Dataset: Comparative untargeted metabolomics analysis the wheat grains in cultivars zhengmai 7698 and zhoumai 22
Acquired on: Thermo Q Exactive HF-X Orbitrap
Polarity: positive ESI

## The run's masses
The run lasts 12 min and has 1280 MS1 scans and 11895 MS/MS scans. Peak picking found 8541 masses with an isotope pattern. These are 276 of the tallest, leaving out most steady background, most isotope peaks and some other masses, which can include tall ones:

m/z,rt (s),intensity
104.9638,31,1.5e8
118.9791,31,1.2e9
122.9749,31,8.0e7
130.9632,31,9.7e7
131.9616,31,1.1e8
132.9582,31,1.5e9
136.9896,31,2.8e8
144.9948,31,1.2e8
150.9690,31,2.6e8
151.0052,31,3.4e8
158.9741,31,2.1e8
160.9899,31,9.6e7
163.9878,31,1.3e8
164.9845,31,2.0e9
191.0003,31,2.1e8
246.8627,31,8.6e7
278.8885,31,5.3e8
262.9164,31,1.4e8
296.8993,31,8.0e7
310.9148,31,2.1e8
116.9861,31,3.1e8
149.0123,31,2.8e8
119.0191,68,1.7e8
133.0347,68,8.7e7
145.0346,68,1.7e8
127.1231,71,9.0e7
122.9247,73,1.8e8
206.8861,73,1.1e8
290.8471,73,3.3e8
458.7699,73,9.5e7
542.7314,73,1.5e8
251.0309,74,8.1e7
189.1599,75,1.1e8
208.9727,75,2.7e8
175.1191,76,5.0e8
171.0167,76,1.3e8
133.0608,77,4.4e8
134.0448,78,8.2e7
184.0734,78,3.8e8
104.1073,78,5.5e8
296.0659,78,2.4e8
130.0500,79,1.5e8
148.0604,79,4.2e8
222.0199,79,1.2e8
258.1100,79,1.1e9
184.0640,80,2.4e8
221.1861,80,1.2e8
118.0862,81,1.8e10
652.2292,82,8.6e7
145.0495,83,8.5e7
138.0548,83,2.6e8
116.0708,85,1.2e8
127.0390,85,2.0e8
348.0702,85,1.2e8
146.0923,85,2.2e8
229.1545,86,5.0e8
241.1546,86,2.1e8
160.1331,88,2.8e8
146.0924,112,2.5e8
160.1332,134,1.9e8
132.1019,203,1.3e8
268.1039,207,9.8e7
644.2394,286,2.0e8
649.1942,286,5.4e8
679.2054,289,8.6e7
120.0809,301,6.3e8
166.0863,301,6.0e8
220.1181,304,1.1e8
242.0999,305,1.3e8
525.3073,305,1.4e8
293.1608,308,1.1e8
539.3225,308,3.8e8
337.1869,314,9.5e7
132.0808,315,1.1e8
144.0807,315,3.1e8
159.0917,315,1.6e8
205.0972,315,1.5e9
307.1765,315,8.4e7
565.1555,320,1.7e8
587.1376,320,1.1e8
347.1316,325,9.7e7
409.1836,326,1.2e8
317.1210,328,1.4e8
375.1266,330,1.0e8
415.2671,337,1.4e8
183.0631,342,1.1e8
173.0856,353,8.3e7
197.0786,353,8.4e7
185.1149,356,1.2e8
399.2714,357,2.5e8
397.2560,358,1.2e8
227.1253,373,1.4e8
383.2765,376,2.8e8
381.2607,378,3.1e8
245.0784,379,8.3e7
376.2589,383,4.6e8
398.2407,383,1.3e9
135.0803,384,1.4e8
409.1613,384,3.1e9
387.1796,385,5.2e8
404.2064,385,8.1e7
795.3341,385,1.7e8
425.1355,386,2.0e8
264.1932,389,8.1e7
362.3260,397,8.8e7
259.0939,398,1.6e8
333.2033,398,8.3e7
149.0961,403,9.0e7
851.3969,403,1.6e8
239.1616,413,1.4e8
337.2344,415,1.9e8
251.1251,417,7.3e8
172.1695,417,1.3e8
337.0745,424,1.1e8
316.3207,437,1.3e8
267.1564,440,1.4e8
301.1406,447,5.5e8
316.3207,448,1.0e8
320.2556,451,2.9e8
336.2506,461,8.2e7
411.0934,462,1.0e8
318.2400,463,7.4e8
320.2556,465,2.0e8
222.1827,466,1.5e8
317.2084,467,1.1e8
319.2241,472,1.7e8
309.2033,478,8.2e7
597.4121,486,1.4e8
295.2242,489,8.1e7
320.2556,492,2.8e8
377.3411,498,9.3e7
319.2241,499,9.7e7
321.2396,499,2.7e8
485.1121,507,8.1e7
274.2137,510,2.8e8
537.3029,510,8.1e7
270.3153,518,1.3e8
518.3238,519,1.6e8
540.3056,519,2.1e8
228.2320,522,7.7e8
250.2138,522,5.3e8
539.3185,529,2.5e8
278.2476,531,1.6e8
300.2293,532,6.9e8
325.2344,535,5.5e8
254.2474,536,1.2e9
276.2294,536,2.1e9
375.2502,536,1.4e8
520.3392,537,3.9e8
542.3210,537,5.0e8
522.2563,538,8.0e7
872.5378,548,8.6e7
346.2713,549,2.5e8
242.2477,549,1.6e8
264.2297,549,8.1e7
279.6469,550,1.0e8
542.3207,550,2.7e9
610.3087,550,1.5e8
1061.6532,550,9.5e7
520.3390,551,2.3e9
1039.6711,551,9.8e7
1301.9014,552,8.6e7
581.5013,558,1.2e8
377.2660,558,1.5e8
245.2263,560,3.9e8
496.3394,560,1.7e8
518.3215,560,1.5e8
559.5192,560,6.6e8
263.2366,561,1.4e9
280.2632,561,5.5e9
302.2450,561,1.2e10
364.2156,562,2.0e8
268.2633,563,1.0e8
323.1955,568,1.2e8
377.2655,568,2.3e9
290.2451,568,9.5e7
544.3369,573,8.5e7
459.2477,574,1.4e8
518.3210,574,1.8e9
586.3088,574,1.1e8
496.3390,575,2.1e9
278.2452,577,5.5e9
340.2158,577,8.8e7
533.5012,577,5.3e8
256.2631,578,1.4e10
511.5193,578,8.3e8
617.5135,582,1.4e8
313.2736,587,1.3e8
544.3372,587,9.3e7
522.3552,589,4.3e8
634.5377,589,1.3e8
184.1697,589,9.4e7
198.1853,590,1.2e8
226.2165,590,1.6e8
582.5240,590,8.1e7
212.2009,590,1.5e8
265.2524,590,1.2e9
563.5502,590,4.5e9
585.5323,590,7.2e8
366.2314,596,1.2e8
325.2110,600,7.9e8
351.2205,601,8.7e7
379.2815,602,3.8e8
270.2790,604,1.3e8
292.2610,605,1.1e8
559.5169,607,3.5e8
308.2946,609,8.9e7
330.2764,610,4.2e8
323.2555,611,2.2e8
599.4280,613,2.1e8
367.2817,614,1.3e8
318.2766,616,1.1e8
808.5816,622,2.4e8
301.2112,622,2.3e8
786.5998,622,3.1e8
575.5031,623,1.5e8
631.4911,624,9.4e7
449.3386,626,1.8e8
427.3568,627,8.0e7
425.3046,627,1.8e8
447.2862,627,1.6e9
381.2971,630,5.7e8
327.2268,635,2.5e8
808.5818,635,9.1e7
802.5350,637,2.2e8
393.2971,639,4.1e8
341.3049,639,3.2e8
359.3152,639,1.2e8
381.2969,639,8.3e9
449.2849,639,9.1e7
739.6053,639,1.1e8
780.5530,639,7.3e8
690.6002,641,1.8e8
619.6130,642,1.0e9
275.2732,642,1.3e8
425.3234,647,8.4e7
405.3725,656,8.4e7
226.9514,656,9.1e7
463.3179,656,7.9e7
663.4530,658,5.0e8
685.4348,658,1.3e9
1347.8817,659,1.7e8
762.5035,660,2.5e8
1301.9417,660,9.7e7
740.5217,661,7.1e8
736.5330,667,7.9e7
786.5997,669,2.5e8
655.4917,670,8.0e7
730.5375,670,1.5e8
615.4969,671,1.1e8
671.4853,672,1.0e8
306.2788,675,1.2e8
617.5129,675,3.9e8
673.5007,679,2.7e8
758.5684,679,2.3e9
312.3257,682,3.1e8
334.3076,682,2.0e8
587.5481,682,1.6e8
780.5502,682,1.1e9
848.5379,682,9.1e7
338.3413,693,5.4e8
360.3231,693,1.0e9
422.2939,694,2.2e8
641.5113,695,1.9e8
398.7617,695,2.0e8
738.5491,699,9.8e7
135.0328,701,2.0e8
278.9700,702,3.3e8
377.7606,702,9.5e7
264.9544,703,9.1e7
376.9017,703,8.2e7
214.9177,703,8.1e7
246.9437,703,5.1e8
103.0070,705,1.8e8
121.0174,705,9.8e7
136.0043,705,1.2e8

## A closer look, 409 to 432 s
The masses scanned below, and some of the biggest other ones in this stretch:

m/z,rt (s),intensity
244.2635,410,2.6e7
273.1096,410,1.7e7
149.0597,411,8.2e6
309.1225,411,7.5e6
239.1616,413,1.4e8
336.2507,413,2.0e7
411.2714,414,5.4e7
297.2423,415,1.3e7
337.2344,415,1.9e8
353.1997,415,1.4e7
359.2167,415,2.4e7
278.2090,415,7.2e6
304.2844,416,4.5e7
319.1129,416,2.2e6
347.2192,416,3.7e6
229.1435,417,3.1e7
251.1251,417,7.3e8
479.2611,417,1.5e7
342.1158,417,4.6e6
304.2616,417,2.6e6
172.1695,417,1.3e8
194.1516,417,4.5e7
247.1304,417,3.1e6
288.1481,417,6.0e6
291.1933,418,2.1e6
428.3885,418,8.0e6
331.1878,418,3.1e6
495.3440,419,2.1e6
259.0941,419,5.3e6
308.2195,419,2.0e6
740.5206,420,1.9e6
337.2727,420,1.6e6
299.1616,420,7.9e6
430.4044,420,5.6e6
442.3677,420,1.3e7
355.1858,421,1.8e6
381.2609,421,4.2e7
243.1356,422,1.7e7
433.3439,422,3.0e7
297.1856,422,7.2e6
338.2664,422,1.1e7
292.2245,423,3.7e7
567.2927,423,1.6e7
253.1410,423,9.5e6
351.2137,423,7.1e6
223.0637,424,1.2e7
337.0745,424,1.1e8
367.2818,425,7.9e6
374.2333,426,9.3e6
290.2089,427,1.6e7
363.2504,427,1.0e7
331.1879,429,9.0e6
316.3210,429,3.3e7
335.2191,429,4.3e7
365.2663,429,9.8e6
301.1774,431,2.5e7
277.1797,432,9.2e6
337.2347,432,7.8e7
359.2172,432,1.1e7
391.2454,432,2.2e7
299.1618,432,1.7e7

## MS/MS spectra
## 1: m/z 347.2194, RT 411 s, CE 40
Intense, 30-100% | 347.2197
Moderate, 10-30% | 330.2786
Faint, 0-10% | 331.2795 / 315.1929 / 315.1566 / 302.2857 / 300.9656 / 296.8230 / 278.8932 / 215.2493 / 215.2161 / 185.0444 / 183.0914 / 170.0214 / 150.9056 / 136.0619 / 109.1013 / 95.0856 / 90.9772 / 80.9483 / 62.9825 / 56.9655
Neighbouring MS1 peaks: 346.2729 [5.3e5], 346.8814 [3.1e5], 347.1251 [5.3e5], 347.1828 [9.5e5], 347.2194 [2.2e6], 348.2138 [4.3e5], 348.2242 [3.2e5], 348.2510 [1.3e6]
Ion formula C19H32NaO4+; adduct and structure open. This ion alone may not settle the call. The spectrum may be mixed.

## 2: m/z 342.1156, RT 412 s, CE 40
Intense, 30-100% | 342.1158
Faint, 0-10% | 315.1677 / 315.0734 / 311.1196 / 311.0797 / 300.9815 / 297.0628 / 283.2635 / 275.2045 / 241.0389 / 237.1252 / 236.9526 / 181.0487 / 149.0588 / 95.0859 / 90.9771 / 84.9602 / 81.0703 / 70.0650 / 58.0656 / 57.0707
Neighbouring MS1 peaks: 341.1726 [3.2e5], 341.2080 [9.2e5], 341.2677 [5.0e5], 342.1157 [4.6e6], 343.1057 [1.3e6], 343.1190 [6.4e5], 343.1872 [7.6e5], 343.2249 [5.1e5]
By mass alone: 95.0859 C7H11+, 81.0703 C6H9+, 70.0650 C4H8N+, 58.0656 C3H8N+, 57.0707 C4H9+.

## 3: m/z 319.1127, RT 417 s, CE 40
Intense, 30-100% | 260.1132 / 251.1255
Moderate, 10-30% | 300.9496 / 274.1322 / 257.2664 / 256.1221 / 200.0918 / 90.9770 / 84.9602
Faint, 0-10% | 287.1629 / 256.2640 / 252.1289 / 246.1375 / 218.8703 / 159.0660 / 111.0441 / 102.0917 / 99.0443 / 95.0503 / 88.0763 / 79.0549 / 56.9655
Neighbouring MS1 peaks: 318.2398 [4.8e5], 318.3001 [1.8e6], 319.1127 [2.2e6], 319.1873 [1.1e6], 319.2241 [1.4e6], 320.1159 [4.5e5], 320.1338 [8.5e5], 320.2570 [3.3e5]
By mass alone: 102.0917 C5H12NO+, 99.0443 C5H7O2+, 88.0763 C4H10NO+. Candidate ion formulas, none certain: C12H19N2O8+ 0.20. The spectrum may be mixed.

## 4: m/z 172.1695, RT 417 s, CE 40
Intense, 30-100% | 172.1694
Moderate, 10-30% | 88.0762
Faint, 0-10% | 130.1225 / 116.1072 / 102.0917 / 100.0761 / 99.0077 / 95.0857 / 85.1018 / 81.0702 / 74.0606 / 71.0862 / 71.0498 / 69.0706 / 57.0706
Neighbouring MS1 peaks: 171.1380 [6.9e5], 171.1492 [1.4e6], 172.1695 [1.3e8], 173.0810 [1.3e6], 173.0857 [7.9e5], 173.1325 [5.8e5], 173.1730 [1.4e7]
Likely Decanamide, CCCCCCCCCC(N)=O (C10H21NO, [M+H]+). Class: Fatty Acyls.
Fragment ions:
  172.1694 C10H22NO+ (precursor)
  116.1072 C6H14NO+ (*CCCCCC(N)=O)
  102.0917 C5H12NO+ (*CCCCC(N)=O)
  100.0761 C5H10NO+ (*CCCCC(N)=O)
  88.0762 C4H10NO+ (*CCCC(N)=O)
  85.1018 C6H13+ (*CCCCCC)
  74.0606 C3H8NO+ (C7H14 lost)
  71.0862 C5H11+ (*CCCCC)
  71.0498 C4H7O+
  69.0706 C5H9+
  57.0706 C4H9+ (*CCCC)
Possible structures for C10H21NO [M+H]+ (probability):
  Decanamide, CCCCCCCCCC(N)=O: 74%
  not listed: 26%

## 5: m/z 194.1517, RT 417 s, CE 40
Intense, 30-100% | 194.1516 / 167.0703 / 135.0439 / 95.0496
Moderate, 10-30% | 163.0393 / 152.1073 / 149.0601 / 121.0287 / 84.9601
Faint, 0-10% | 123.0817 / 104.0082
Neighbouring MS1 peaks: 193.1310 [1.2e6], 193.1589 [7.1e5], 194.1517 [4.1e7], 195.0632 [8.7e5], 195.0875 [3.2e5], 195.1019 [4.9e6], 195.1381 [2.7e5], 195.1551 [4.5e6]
Comes out with scan 4, and the two masses fit one molecule, C10H21NO, as [M+H]+ there and [M+Na]+ here. That would make the ion C10H21NNaO+.

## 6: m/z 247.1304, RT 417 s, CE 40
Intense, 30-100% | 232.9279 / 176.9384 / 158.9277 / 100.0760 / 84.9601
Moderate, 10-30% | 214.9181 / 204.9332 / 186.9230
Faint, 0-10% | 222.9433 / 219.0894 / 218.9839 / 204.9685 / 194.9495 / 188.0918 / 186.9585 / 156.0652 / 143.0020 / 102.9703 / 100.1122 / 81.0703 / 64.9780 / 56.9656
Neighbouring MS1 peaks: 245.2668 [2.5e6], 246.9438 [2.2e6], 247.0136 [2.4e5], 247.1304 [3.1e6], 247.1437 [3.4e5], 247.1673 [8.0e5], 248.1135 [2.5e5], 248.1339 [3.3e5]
By mass alone: 100.1122 C6H14N+, 100.0760 C5H10NO+, 81.0703 C6H9+. The spectrum may be mixed.

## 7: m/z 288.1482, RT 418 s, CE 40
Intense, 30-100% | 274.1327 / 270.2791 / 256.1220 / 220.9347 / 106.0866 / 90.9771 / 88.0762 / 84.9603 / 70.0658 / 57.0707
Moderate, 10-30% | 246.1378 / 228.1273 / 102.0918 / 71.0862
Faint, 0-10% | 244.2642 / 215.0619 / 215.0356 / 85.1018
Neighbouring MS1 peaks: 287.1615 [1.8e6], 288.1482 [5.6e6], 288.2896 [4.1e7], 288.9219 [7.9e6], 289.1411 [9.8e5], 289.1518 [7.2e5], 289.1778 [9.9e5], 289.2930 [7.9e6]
Neutral losses: CH4O to 256.1220. By mass alone: 106.0866 C4H12NO2+, 102.0918 C5H12NO+, 88.0762 C4H10NO+, 85.1018 C6H13+, 71.0862 C5H11+, 70.0658 C4H8N+, 57.0707 C4H9+. Commonly read as 70.0658 (proline immonium), though other structures fit. The spectrum may be mixed.

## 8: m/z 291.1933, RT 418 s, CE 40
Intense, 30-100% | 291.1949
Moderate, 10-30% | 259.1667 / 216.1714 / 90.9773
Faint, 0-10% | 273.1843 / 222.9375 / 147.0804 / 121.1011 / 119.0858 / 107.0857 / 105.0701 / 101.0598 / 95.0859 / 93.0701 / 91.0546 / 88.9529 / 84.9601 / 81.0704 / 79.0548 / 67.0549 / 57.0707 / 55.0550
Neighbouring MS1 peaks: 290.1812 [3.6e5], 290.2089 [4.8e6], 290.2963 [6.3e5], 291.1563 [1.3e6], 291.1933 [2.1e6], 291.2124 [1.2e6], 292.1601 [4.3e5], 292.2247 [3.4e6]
Neutral losses: H2O to 273.1843, CH4O to 259.1667. By mass alone: 121.1011 C9H13+, 107.0857 C8H11+, 101.0598 C5H9O2+, 95.0859 C7H11+, 93.0701 C7H9+, 91.0546 C7H7+, 81.0704 C6H9+, 79.0548 C6H7+, 67.0549 C5H7+, 57.0707 C4H9+, 55.0550 C4H7+. Commonly read as 91.0546 (benzyl or tropylium), though other structures fit. The spectrum may be mixed.

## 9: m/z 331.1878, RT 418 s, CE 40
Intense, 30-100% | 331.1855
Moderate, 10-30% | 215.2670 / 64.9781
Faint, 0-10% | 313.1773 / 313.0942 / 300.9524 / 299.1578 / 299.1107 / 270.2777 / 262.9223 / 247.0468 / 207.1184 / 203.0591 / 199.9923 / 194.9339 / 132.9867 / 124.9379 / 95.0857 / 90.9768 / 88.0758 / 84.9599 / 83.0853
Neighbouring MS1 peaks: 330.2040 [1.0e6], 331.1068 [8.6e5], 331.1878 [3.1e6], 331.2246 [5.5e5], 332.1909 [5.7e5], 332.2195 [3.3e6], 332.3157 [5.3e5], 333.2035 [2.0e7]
Neutral losses: H2O to 313.1773. By mass alone: 95.0857 C7H11+, 88.0758 C4H10NO+, 83.0853 C6H11+.

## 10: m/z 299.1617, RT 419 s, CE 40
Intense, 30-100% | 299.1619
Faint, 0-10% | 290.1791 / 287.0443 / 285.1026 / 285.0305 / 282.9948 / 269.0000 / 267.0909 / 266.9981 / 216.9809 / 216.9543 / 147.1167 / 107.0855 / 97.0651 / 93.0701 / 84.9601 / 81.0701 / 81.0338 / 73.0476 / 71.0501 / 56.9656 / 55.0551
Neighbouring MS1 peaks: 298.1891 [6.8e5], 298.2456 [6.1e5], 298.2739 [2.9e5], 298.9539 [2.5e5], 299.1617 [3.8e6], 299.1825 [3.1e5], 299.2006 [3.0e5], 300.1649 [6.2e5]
Ion formula C17H24NaO3+; adduct and structure open. This ion alone may not settle the call.

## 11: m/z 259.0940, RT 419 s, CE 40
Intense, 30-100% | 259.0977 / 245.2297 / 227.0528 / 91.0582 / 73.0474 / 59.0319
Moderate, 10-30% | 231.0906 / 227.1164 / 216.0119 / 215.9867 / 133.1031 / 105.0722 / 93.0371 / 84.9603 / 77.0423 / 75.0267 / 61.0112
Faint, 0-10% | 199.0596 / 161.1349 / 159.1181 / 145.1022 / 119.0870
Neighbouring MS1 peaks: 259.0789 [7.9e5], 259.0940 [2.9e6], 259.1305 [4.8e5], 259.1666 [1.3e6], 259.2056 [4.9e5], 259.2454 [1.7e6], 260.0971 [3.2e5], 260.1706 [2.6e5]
By mass alone: 145.1022 C11H13+. The spectrum may be mixed.

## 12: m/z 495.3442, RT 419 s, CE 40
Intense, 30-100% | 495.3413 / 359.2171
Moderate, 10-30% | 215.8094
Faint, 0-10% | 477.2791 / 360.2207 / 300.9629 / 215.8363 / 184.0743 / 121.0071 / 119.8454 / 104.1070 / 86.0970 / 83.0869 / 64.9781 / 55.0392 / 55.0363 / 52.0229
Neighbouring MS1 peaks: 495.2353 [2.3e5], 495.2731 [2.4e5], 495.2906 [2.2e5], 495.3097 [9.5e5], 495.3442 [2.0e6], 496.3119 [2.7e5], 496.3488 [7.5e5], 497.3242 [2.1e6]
By mass alone: 104.1070 C5H14NO+, 86.0970 C5H12N+. Commonly read as 104.1070 (choline), though other structures fit.

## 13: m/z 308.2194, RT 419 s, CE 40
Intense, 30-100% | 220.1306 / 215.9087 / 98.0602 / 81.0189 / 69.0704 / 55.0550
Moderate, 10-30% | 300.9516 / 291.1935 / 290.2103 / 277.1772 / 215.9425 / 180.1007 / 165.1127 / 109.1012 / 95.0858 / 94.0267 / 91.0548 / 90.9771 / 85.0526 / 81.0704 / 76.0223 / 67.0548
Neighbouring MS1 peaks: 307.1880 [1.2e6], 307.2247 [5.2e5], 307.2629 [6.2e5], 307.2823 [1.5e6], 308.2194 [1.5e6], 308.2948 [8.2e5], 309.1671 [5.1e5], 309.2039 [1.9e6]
Neutral losses: NH3 to 291.1935, H2O to 290.2103, CH5N to 277.1772. By mass alone: 109.1012 C8H13+, 98.0602 C5H8NO+, 95.0858 C7H11+, 91.0548 C7H7+, 81.0704 C6H9+, 69.0704 C5H9+, 67.0548 C5H7+, 55.0550 C4H7+. Commonly read as 91.0548 (benzyl or tropylium), though other structures fit.

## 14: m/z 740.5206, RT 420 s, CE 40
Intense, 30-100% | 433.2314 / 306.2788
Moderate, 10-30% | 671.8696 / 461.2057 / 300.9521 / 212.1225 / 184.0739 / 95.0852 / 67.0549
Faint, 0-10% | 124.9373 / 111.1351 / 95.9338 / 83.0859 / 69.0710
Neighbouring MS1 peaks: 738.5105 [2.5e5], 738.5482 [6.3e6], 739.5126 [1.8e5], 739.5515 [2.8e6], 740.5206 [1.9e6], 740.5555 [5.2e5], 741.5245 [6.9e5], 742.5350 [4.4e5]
Ion formula probably C41H75NO8P+. Class: Glycerophospholipids.
Fragment ions:
  306.2788 C20H36NO+
  184.0739 C5H15NO4P+
  95.0852 C7H11+
  83.0859 C6H11+
  69.0710 C5H9+
  67.0549 C5H7+

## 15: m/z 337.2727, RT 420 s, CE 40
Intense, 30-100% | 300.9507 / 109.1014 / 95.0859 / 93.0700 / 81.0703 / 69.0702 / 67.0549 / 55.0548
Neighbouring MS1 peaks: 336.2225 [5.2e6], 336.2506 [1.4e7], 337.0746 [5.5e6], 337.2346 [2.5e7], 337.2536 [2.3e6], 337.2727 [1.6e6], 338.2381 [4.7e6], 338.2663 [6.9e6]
Ion formula C21H37O3+; adduct and structure open. The spectrum may be mixed.
Fragment ions:
  109.1014 C8H13+
  95.0859 C7H11+
  93.0700 C7H9+
  81.0703 C6H9+
  69.0702 C5H9+
  67.0549 C5H7+
  55.0548 C4H7+

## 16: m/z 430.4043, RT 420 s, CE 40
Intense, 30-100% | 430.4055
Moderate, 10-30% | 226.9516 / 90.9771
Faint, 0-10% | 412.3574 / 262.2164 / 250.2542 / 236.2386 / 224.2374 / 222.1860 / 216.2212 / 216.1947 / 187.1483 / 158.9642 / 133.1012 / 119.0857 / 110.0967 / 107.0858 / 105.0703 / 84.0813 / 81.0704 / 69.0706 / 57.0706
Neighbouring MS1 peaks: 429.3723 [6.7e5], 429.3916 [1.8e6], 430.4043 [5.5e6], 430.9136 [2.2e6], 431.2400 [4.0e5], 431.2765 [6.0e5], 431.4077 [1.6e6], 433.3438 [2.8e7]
By mass alone: 133.1012 C10H13+, 119.0857 C9H11+, 110.0967 C7H12N+, 107.0858 C8H11+, 105.0703 C8H9+, 84.0813 C5H10N+, 81.0704 C6H9+, 69.0706 C5H9+, 57.0706 C4H9+.

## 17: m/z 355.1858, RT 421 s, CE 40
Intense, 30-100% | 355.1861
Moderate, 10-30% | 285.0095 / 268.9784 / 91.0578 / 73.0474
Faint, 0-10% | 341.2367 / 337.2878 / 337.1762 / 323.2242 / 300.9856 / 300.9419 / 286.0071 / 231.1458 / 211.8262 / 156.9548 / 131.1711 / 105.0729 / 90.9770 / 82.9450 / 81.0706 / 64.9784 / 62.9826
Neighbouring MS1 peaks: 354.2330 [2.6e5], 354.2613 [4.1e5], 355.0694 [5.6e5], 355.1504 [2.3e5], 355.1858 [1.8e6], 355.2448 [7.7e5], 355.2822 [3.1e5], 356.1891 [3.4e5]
Likely calcium adduct ion: CaC17H33NO2S+. The spectrum may be mixed.

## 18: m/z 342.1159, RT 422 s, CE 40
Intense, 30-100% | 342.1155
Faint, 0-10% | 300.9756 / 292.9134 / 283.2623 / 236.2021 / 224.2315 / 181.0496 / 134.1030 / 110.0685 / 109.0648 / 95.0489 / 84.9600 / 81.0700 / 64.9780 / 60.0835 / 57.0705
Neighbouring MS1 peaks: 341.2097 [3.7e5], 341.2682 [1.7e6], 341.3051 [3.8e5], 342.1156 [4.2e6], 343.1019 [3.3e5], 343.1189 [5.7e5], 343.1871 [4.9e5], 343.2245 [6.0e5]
By mass alone: 81.0700 C6H9+, 57.0705 C4H9+.

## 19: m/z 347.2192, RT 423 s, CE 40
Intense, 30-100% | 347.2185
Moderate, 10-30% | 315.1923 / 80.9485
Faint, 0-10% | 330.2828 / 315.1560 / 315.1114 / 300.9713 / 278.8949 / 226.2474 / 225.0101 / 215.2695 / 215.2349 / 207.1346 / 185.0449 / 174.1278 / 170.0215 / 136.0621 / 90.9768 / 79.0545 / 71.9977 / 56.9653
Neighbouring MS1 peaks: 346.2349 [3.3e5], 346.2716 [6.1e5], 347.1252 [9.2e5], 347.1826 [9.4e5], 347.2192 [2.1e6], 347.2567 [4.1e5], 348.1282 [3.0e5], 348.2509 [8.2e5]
Ion formula C19H32NaO4+; adduct and structure open. This ion alone may not settle the call. The spectrum may be mixed.

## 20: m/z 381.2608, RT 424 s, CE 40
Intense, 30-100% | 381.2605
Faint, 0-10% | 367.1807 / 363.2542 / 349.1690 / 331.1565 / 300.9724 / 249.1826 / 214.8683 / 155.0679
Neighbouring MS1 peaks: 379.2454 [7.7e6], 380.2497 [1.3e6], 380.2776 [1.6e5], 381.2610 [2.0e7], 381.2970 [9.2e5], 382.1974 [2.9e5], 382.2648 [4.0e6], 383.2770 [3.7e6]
Ion formula C20H38NaO5+; adduct and structure open. This scan alone may not settle the call.

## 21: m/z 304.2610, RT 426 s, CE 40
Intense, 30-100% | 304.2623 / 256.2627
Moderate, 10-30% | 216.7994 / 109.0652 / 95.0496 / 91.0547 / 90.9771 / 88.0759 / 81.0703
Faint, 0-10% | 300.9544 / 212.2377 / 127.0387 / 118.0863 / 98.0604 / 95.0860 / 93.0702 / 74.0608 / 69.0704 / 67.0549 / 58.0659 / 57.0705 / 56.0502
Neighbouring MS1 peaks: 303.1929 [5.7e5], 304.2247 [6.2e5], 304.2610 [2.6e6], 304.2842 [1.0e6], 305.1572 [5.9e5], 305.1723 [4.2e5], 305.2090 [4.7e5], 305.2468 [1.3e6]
Ion formula C18H35NNaO+; adduct and structure open. Class: Fatty Acyls. This ion alone may not settle the call.
Fragment ions:
  304.2623 C18H35NNaO+ (precursor)
  212.2377 C14H30N+ (C4H5NaO lost)
  109.0652 C7H9O+
  98.0604 C5H8NO+
  95.0860 C7H11+
  95.0496 C6H7O+
  93.0702 C7H9+
  91.0547 C7H7+
  88.0759 C4H10NO+
  81.0703 C6H9+
  74.0608 C3H8NO+
  69.0704 C5H9+
  67.0549 C5H7+
  58.0659 C3H8N+
  57.0705 C4H9+
  56.0502 C3H6N+

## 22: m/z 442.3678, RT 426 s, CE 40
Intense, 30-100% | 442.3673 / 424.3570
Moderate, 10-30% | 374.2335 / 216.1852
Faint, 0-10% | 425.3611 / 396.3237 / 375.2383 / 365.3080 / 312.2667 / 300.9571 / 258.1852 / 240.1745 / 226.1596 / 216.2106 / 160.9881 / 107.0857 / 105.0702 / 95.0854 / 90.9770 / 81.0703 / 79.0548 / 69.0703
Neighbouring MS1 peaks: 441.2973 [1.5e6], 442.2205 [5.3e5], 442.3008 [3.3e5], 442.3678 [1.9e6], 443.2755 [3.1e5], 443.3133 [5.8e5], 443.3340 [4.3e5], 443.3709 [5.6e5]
Ion formula probably C29H48NO2+.
Fragment ions:
  442.3673 C29H48NO2+ (precursor)
  424.3570 C29H46NO+ (H2O lost)
  258.1852 C17H24NO+
  240.1745 C17H22N+
  226.1596 C16H20N+
  107.0857 C8H11+
  105.0702 C8H9+
  95.0854 C7H11+
  81.0703 C6H9+
  79.0548 C6H7+
  69.0703 C5H9+

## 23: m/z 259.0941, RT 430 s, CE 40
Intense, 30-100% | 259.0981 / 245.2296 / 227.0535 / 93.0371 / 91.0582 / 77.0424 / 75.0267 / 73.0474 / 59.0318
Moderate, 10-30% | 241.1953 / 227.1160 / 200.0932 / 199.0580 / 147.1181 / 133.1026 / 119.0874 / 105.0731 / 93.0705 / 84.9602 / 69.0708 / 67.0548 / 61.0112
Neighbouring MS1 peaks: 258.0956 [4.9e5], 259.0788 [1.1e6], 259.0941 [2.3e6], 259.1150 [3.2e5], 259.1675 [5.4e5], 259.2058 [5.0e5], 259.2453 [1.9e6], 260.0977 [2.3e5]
By mass alone: 93.0705 C7H9+, 69.0708 C5H9+, 67.0548 C5H7+. The spectrum may be mixed.

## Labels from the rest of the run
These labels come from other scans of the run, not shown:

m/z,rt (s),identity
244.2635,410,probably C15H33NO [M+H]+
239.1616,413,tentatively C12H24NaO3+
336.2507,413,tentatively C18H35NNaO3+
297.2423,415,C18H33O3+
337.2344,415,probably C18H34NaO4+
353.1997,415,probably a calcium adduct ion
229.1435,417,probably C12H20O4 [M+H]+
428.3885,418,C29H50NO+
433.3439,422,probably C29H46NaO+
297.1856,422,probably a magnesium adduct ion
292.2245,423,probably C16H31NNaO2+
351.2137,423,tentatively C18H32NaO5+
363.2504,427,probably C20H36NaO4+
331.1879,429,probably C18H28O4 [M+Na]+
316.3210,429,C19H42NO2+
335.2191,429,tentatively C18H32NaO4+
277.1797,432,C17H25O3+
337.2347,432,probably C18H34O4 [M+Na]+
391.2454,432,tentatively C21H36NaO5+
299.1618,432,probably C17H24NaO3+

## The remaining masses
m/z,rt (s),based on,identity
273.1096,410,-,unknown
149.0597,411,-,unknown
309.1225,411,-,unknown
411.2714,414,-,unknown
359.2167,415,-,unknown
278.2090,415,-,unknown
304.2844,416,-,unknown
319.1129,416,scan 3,unknown
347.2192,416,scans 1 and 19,probably C19H32NaO4+ (the spectrum may be mixed)
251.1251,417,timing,probably [M+Na]+ of the molecule that gives 229.1435 (C12H20O4)
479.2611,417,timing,probably [2M+Na]+ of the molecule that gives 229.1435 (C12H20O4)
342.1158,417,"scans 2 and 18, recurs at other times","unknown (perhaps background, or a peak's tail)"
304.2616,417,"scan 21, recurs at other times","probably C18H35NNaO+ (perhaps background, or a peak's tail)"
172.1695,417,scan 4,"likely Decanamide, C10H21NO [M+H]+"
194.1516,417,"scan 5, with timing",probably [M+Na]+ of the molecule that gives 172.1695 (likely Decanamide)
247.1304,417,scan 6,unknown
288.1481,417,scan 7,unknown
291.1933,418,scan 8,unknown
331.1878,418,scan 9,unknown
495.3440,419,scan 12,unknown
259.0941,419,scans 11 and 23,unknown
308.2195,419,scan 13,unknown
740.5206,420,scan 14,tentatively C41H75NO8P+
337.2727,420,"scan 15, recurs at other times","C21H37O3+ (the spectrum may be mixed) (perhaps background, or a peak's tail)"
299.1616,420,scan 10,probably C17H24NaO3+
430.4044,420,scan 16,unknown
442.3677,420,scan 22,tentatively C29H48NO2+
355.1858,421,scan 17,probably a calcium adduct ion
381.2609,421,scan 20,probably C20H38NaO5+
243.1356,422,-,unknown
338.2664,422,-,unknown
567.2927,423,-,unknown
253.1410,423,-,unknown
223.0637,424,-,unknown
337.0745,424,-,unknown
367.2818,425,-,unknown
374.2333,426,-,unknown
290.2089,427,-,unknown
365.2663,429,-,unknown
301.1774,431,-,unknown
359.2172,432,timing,probably [M+2Na-H]+ of the molecule that gives 337.2347 (C18H34O4)

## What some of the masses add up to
- At 417 s, 3 masses probably come from one molecule, C12H20O4: 229.1435 [M+H]+, 251.1251 [M+Na]+ and 479.2611 [2M+Na]+.
- At 417 s, 2 masses probably come from one molecule, likely Decanamide (C10H21NO): 172.1695 [M+H]+ and 194.1516 [M+Na]+.
- At 432 s, 2 masses probably come from one molecule, C18H34O4: 337.2347 [M+Na]+ and 359.2172 [M+2Na-H]+.